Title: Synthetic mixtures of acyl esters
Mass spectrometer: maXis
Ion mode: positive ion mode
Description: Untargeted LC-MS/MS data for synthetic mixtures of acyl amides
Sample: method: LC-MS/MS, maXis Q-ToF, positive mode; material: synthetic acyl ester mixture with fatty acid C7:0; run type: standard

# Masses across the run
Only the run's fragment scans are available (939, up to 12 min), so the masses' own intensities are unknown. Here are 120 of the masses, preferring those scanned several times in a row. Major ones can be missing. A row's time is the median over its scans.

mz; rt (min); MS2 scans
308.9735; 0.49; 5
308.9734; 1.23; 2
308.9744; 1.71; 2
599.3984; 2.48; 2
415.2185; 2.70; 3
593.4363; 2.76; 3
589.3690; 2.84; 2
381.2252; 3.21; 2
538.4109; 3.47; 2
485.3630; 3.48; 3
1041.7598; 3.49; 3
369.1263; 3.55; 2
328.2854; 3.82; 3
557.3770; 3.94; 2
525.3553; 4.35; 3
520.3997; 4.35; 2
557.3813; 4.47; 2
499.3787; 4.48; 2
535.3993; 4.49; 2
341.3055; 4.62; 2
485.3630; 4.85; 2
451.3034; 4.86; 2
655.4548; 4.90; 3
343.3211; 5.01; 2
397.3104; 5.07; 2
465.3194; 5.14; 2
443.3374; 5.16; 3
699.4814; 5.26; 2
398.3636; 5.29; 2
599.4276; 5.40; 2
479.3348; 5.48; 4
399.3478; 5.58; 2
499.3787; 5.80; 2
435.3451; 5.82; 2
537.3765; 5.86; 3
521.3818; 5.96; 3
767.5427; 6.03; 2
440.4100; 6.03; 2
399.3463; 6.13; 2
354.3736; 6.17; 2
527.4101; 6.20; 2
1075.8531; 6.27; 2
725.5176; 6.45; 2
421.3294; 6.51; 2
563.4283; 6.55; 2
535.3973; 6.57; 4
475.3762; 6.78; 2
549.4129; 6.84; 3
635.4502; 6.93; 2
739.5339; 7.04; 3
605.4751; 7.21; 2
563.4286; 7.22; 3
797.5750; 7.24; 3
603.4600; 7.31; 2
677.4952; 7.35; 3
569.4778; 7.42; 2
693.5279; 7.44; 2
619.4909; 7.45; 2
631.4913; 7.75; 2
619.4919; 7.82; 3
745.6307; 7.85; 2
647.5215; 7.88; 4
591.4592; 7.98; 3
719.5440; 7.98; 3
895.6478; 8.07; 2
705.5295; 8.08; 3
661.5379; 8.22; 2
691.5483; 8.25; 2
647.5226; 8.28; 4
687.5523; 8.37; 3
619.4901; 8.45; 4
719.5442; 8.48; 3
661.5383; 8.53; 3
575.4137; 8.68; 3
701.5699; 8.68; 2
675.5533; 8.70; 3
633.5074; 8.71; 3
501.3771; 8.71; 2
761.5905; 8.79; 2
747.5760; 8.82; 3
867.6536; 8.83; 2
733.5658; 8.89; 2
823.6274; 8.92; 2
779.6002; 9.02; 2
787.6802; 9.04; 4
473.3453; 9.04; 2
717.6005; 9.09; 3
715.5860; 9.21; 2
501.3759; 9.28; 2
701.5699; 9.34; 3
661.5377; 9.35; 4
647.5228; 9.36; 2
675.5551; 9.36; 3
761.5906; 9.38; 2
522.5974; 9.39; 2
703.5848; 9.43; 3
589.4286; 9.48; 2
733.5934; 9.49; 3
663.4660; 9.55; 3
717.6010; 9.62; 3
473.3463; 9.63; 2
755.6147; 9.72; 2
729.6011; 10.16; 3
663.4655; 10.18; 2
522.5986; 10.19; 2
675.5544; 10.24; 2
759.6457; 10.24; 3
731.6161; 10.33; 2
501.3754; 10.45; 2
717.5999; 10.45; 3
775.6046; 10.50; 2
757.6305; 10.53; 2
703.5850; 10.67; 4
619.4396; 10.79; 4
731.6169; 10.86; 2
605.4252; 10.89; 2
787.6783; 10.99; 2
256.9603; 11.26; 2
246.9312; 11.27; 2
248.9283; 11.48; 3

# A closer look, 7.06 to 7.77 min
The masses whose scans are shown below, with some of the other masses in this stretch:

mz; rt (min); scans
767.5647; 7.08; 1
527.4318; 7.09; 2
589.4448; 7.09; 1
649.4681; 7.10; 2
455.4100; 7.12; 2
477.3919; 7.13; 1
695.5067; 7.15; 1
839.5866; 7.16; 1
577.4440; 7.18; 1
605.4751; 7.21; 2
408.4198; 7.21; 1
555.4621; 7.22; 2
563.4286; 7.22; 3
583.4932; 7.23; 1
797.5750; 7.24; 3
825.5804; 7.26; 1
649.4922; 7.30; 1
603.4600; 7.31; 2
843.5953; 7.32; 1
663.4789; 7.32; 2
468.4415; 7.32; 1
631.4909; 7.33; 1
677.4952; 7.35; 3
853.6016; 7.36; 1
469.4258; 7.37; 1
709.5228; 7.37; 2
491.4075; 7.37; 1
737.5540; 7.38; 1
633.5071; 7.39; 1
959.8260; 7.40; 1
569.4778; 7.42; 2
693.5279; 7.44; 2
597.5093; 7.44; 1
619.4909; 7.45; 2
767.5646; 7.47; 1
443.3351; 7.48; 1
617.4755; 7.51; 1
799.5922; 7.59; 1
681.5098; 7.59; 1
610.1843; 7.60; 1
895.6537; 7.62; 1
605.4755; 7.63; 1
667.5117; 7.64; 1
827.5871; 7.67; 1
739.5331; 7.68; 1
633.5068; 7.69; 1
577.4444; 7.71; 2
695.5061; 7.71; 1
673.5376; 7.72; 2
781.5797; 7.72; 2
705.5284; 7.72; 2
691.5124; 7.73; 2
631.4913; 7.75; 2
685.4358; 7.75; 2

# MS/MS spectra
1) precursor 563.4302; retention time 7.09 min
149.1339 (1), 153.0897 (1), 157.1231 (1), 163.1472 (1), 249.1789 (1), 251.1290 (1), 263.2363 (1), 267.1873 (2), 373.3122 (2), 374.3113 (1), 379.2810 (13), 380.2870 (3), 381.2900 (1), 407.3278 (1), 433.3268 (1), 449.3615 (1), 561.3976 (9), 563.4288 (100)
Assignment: Tentative composition C32H60NaO6+. A better scan would help confirm this.

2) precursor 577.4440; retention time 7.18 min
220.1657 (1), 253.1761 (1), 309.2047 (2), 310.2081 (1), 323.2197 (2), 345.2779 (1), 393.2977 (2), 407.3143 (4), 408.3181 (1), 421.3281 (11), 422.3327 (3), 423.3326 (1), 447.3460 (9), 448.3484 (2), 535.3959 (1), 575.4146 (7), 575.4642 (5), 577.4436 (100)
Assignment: The ion is C33H62NaO6+.
Peaks: 577.4436 = C33H62NaO6+ (precursor) | 535.3959 = C30H56NaO6+ (C3H6 lost) | 447.3460 = C26H48NaO4+ (C7H14O2 lost) | 421.3281 = C24H46NaO4+ (C9H16O2 lost) | 393.2977 = C22H42NaO4+ (C11H20O2 lost) | 345.2779 = C21H38NaO2+ | 323.2197 = C17H32NaO4+ | 309.2047 = C16H30NaO4+

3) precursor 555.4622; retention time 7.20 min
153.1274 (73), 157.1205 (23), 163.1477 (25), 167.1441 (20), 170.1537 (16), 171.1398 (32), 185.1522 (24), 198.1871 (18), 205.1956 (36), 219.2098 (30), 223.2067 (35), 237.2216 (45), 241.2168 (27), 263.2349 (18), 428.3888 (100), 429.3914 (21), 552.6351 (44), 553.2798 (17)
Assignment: Tentative composition C33H63O6+. A better scan would help confirm this.

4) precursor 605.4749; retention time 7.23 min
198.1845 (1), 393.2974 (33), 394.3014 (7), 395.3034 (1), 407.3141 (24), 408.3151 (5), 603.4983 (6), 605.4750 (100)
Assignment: Tentative composition C35H66NaO6+.
Peaks: 605.4750 = C35H66NaO6+ (precursor) | 407.3141 = C23H44NaO4+ (C12H22O2 lost) | 393.2974 = C22H42NaO4+

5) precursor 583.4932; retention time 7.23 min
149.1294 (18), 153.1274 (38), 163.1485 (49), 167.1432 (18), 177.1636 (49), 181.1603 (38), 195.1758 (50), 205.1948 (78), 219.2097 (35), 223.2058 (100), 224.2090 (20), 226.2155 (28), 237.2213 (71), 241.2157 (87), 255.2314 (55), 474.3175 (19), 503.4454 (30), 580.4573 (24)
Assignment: Tentative composition C35H67O6+.
Peaks: 503.4454 = C33H59O3+ | 255.2314 = C16H31O2+ | 241.2157 = C15H29O2+ | 237.2213 = C16H29O+ | 223.2058 = C15H27O+ | 205.1948 = C15H25+ | 177.1636 = C13H21+ | 167.1432 = C11H19O+ | 163.1485 = C12H19+ | 153.1274 = C10H17O+

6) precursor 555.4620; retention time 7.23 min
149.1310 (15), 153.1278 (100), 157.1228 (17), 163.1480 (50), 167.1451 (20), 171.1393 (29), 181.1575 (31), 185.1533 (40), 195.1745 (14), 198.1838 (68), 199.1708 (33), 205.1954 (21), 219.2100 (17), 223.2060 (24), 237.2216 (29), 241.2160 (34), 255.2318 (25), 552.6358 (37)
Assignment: Likely formula C33H62O6 ([M+H]+, ion C33H63O6+). Class: Fatty Acyls.
Peaks: 255.2318 = C16H31O2+ | 241.2160 = C15H29O2+ | 237.2216 = C16H29O+ | 223.2060 = C15H27O+ | 219.2100 = C16H27+ | 205.1954 = C15H25+ | 195.1745 = C13H23O+ | 185.1533 = C11H21O2+ | 163.1480 = C12H19+ | 157.1228 = C9H17O2+ | 153.1278 = C10H17O+

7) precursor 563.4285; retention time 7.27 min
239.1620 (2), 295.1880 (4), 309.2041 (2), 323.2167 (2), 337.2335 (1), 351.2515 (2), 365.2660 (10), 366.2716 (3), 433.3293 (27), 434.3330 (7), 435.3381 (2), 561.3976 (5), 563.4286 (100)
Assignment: Tentative composition C32H60NaO6+.
Peaks: 563.4286 = C32H60NaO6+ (precursor) | 433.3293 = C25H46NaO4+ (C7H14O2 lost) | 365.2660 = C20H38NaO4+ (C12H22O2 lost) | 351.2515 = C19H36NaO4+ | 309.2041 = C16H30NaO4+ | 295.1880 = C15H28NaO4+ | 239.1620 = C12H24NaO3+

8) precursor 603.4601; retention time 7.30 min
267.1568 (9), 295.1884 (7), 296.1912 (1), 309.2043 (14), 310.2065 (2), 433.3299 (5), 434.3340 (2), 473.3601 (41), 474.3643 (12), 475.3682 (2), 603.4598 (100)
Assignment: Tentative composition C35H64NaO6+.
Peaks: 603.4598 = C35H64NaO6+ (precursor) | 473.3601 = C28H50NaO4+ (C7H14O2 lost) | 309.2043 = C16H30NaO4+ | 295.1884 = C15H28NaO4+ | 267.1568 = C13H24NaO4+

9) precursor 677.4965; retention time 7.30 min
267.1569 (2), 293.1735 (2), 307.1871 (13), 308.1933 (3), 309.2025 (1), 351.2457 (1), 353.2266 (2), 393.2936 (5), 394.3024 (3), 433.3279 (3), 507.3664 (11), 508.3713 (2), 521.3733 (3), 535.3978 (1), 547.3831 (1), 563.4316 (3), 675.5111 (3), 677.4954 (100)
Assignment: Tentative composition C38H70NaO8+. This ion alone may not settle the call.
Peaks: 677.4954 = C38H70NaO8+ (precursor) | 433.3279 = C25H46NaO4+ | 307.1871 = C16H28NaO4+ | 293.1735 = C15H26NaO4+ | 267.1569 = C13H24NaO4+

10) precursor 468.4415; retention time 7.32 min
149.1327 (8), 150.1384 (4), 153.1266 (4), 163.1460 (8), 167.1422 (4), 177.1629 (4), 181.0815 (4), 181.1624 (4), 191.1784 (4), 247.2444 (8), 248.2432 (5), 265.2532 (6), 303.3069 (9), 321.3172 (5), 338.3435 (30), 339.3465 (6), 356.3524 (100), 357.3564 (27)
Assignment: The ion is C29H58NO3+.
Peaks: 356.3524 = C22H46NO2+ (C7H12O lost) | 338.3435 = C22H44NO+ (C7H14O2 lost) | 265.2532 = C18H33O+ | 153.1266 = C10H17O+ | 149.1327 = C11H17+

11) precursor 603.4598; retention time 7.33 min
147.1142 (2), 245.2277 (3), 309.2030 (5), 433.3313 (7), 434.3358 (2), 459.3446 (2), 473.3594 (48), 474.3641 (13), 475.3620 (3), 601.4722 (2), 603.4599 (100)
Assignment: Tentative composition C35H64NaO6+.
Peaks: 603.4599 = C35H64NaO6+ (precursor) | 473.3594 = C28H50NaO4+ (C7H14O2 lost) | 309.2030 = C16H30NaO4+ | 245.2277 = C18H29+

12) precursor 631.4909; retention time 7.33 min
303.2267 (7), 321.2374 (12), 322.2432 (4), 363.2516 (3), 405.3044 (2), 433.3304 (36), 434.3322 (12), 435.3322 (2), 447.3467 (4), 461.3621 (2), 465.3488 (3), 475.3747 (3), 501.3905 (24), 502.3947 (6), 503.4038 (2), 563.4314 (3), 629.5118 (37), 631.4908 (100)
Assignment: Tentative composition C37H68NaO6+. This ion alone may not settle the call.

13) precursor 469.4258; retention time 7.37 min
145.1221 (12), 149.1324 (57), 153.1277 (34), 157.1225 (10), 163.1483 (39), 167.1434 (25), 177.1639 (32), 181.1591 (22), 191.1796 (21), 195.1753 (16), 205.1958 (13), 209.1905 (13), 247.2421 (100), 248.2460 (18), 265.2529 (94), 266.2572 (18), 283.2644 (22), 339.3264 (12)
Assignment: Likely formula C29H56O4 ([M+H]+, ion C29H57O4+). Class: Fatty Acyls.
Peaks: 339.3264 = C22H43O2+ (C7H14O2 lost) | 283.2644 = C18H35O2+ (C11H22O2 lost) | 265.2529 = C18H33O+ | 247.2421 = C18H31+ | 209.1905 = C14H25O+ | 205.1958 = C15H25+ | 195.1753 = C13H23O+ | 191.1796 = C14H23+ | 181.1591 = C12H21O+ | 177.1639 = C13H21+ | 167.1434 = C11H19O+ | 163.1483 = C12H19+ | 157.1225 = C9H17O2+ | 153.1277 = C10H17O+ | 149.1324 = C11H17+ | 145.1221 = C8H17O2+

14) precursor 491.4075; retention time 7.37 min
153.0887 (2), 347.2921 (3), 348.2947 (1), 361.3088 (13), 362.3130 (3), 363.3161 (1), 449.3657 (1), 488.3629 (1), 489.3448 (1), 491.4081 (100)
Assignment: Comes out with scan 13, and together they fit one molecule, C29H56O4, as [M+H]+ there and [M+Na]+ here. That would make the ion C29H56NaO4+.
Peaks: 491.4081 = C29H56NaO4+ (precursor) | 361.3088 = C22H42NaO2+ (C7H14O2 lost) | 347.2921 = C21H40NaO2+ (C8H16O2 lost) | 153.0887 = C7H14NaO2+

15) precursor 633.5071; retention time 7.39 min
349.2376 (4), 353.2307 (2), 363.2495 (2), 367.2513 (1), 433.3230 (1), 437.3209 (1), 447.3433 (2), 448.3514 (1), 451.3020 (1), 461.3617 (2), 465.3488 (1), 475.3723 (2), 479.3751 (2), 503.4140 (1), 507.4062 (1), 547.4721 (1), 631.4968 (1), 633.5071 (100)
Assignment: Tentative composition C37H70NaO6+.
Peaks: 633.5071 = C37H70NaO6+ (precursor) | 507.4062 = C31H55O5+ | 479.3751 = C29H51O5+ | 461.3617 = C27H50NaO4+ (C10H20O2 lost) | 451.3020 = C24H44NaO6+ (C13H26 lost) | 447.3433 = C26H48NaO4+ (C11H22O2 lost) | 363.2495 = C20H36NaO4+ | 353.2307 = C18H34NaO5+

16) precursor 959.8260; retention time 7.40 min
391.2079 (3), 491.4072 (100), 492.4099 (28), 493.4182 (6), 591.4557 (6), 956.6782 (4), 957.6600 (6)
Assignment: Appears at about the same time as scan 13, and together they fit one molecule, C29H56O4, as [M+H]+ there and [2M+Na]+ here. The ion is then C58H112NaO8+.
Peaks: 491.4072 = C29H56NaO4+

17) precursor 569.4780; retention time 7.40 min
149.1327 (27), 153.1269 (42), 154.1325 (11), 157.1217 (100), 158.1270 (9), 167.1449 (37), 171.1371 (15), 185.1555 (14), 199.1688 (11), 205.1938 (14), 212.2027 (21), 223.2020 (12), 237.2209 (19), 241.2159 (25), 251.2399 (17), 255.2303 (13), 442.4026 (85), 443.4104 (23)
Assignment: Likely formula C34H64O6 ([M+H]+, ion C34H65O6+). Class: Fatty Acyls.
Peaks: 443.4104 = C27H55O4+ (C7H10O2 lost) | 241.2159 = C15H29O2+ | 237.2209 = C16H29O+ | 199.1688 = C12H23O2+ | 157.1217 = C9H17O2+ | 153.1269 = C10H17O+ | 149.1327 = C11H17+

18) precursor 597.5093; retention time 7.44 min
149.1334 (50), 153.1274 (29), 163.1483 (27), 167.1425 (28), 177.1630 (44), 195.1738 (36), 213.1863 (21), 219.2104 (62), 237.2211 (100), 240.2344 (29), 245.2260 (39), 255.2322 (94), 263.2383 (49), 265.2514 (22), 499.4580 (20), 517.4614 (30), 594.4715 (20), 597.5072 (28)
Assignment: Tentative composition C36H69O6+.
Peaks: 597.5072 = C36H69O6+ (precursor) | 517.4614 = C34H61O3+ | 263.2383 = C18H31O+ | 255.2322 = C16H31O2+ | 245.2260 = C18H29+ | 237.2211 = C16H29O+ | 219.2104 = C16H27+ | 195.1738 = C13H23O+ | 177.1630 = C13H21+ | 167.1425 = C11H19O+ | 163.1483 = C12H19+ | 153.1274 = C10H17O+ | 149.1334 = C11H17+

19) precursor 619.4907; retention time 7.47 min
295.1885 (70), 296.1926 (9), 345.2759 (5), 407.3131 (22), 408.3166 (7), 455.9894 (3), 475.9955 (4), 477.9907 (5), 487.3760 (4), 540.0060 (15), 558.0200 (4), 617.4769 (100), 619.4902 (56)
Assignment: Tentative composition C36H68NaO6+.

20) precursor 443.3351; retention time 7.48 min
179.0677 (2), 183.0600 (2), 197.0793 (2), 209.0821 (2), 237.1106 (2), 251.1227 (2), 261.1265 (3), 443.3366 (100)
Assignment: Reads as siloxane background ion. A better scan would help confirm this.

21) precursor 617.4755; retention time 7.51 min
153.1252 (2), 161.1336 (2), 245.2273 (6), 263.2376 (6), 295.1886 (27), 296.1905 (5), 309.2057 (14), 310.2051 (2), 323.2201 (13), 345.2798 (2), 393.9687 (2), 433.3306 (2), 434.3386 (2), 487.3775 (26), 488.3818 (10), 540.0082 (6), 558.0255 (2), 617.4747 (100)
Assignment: Tentative composition C36H66NaO6+.
Peaks: 617.4747 = C36H66NaO6+ (precursor) | 487.3775 = C29H52NaO4+ (C7H14O2 lost) | 345.2798 = C23H37O2+ | 323.2201 = C17H32NaO4+ | 309.2057 = C18H29O4+ | 295.1886 = C15H28NaO4+ | 263.2376 = C18H31O+ | 245.2273 = C18H29+ | 161.1336 = C12H17+ | 153.1252 = C8H18NaO+

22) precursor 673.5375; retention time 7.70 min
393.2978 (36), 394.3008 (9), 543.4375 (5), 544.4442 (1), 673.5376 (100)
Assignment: Tentative composition C40H74NaO6+.
Peaks: 673.5376 = C40H74NaO6+ (precursor) | 543.4375 = C33H60NaO4+ (C7H14O2 lost) | 393.2978 = C22H42NaO4+

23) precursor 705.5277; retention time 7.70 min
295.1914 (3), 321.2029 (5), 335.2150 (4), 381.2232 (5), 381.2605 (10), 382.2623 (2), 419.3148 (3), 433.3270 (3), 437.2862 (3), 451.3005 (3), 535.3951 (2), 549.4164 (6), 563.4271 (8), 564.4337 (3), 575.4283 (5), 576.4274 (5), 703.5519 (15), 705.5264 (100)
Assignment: Tentative composition C40H74NaO8+.
Peaks: 705.5264 = C40H74NaO8+ (precursor) | 575.4283 = C33H60NaO6+ (C7H14O2 lost) | 563.4271 = C32H60NaO6+ (C8H14O2 lost) | 549.4164 = C33H57O6+ | 535.3951 = C30H56NaO6+ (C10H18O2 lost) | 437.2862 = C23H42NaO6+ | 381.2605 = C20H38NaO5+ | 321.2029 = C17H30NaO4+ | 295.1914 = C17H27O4+

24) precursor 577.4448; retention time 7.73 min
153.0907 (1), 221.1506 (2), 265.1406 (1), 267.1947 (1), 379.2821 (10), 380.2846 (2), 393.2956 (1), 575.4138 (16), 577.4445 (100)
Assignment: Likely formula C33H62O6 ([M+Na]+, ion C33H62NaO6+).

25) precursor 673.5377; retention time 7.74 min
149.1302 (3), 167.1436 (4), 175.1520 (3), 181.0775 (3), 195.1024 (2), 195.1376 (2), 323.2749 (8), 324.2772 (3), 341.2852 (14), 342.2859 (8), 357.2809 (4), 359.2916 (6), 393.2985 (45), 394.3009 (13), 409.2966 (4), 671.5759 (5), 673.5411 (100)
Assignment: Tentative composition C40H74NaO6+.
Peaks: 673.5411 = C40H74NaO6+ (precursor) | 409.2966 = C24H41O5+ | 393.2985 = C22H42NaO4+ | 359.2916 = C22H40NaO2+ | 357.2809 = C24H37O2+ | 341.2852 = C24H37O+ | 323.2749 = C24H35+ | 195.1376 = C12H19O2+ | 195.1024 = C11H15O3+ | 167.1436 = C11H19O+

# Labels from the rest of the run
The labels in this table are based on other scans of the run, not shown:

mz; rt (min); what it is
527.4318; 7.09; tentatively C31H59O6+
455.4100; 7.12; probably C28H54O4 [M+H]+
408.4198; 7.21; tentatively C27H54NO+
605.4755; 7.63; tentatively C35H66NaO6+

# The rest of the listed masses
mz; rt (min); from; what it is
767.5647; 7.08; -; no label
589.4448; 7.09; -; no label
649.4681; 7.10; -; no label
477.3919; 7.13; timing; probably [M+Na]+ of the molecule that gives 455.4100 (C28H54O4)
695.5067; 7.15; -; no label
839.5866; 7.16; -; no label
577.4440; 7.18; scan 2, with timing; probably [M+Na]+ of the molecule that gives 555.4621 (C33H62O6)
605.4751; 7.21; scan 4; tentatively C35H66NaO6+
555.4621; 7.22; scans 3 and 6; probably C33H62O6 [M+H]+
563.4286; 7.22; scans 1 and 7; tentatively C32H60NaO6+
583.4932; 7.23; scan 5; tentatively C35H67O6+
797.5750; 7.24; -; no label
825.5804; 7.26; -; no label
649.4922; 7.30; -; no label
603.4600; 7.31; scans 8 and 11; tentatively C35H64NaO6+
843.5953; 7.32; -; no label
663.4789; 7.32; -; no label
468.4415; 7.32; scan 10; C29H58NO3+
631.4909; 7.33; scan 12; tentatively C37H68NaO6+
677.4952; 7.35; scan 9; tentatively C38H70NaO8+
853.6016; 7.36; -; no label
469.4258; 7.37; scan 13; probably C29H56O4 [M+H]+
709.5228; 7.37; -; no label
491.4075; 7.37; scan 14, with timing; probably [M+Na]+ of the molecule that gives 469.4258 (C29H56O4)
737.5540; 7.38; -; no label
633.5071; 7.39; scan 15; tentatively C37H70NaO6+
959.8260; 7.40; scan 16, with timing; probably [2M+Na]+ of the molecule that gives 469.4258 (C29H56O4)
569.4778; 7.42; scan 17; probably C34H64O6 [M+H]+
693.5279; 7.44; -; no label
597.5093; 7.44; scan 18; tentatively C36H69O6+
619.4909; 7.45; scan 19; tentatively C36H68NaO6+
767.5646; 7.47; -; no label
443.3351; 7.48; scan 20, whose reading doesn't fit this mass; no label
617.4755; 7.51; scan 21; tentatively C36H66NaO6+
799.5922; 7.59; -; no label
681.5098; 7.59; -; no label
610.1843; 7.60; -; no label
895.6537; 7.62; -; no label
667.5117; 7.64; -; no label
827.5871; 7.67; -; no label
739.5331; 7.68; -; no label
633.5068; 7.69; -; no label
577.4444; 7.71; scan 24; probably C33H62O6 [M+Na]+
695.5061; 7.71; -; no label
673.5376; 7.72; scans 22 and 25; tentatively C40H74NaO6+
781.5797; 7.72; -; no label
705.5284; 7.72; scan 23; tentatively C40H74NaO8+
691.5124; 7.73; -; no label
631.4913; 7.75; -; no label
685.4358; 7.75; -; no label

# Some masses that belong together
- At 7.12 min, 2 masses probably come from one molecule, C28H54O4: 455.4100 [M+H]+ and 477.3919 [M+Na]+.
- At 7.22 min, 2 masses probably come from one molecule, C33H62O6: 555.4621 [M+H]+ and 577.4440 [M+Na]+.
- At 7.37 min, 3 masses probably come from one molecule, C29H56O4: 469.4258 [M+H]+, 491.4075 [M+Na]+ and 959.8260 [2M+Na]+.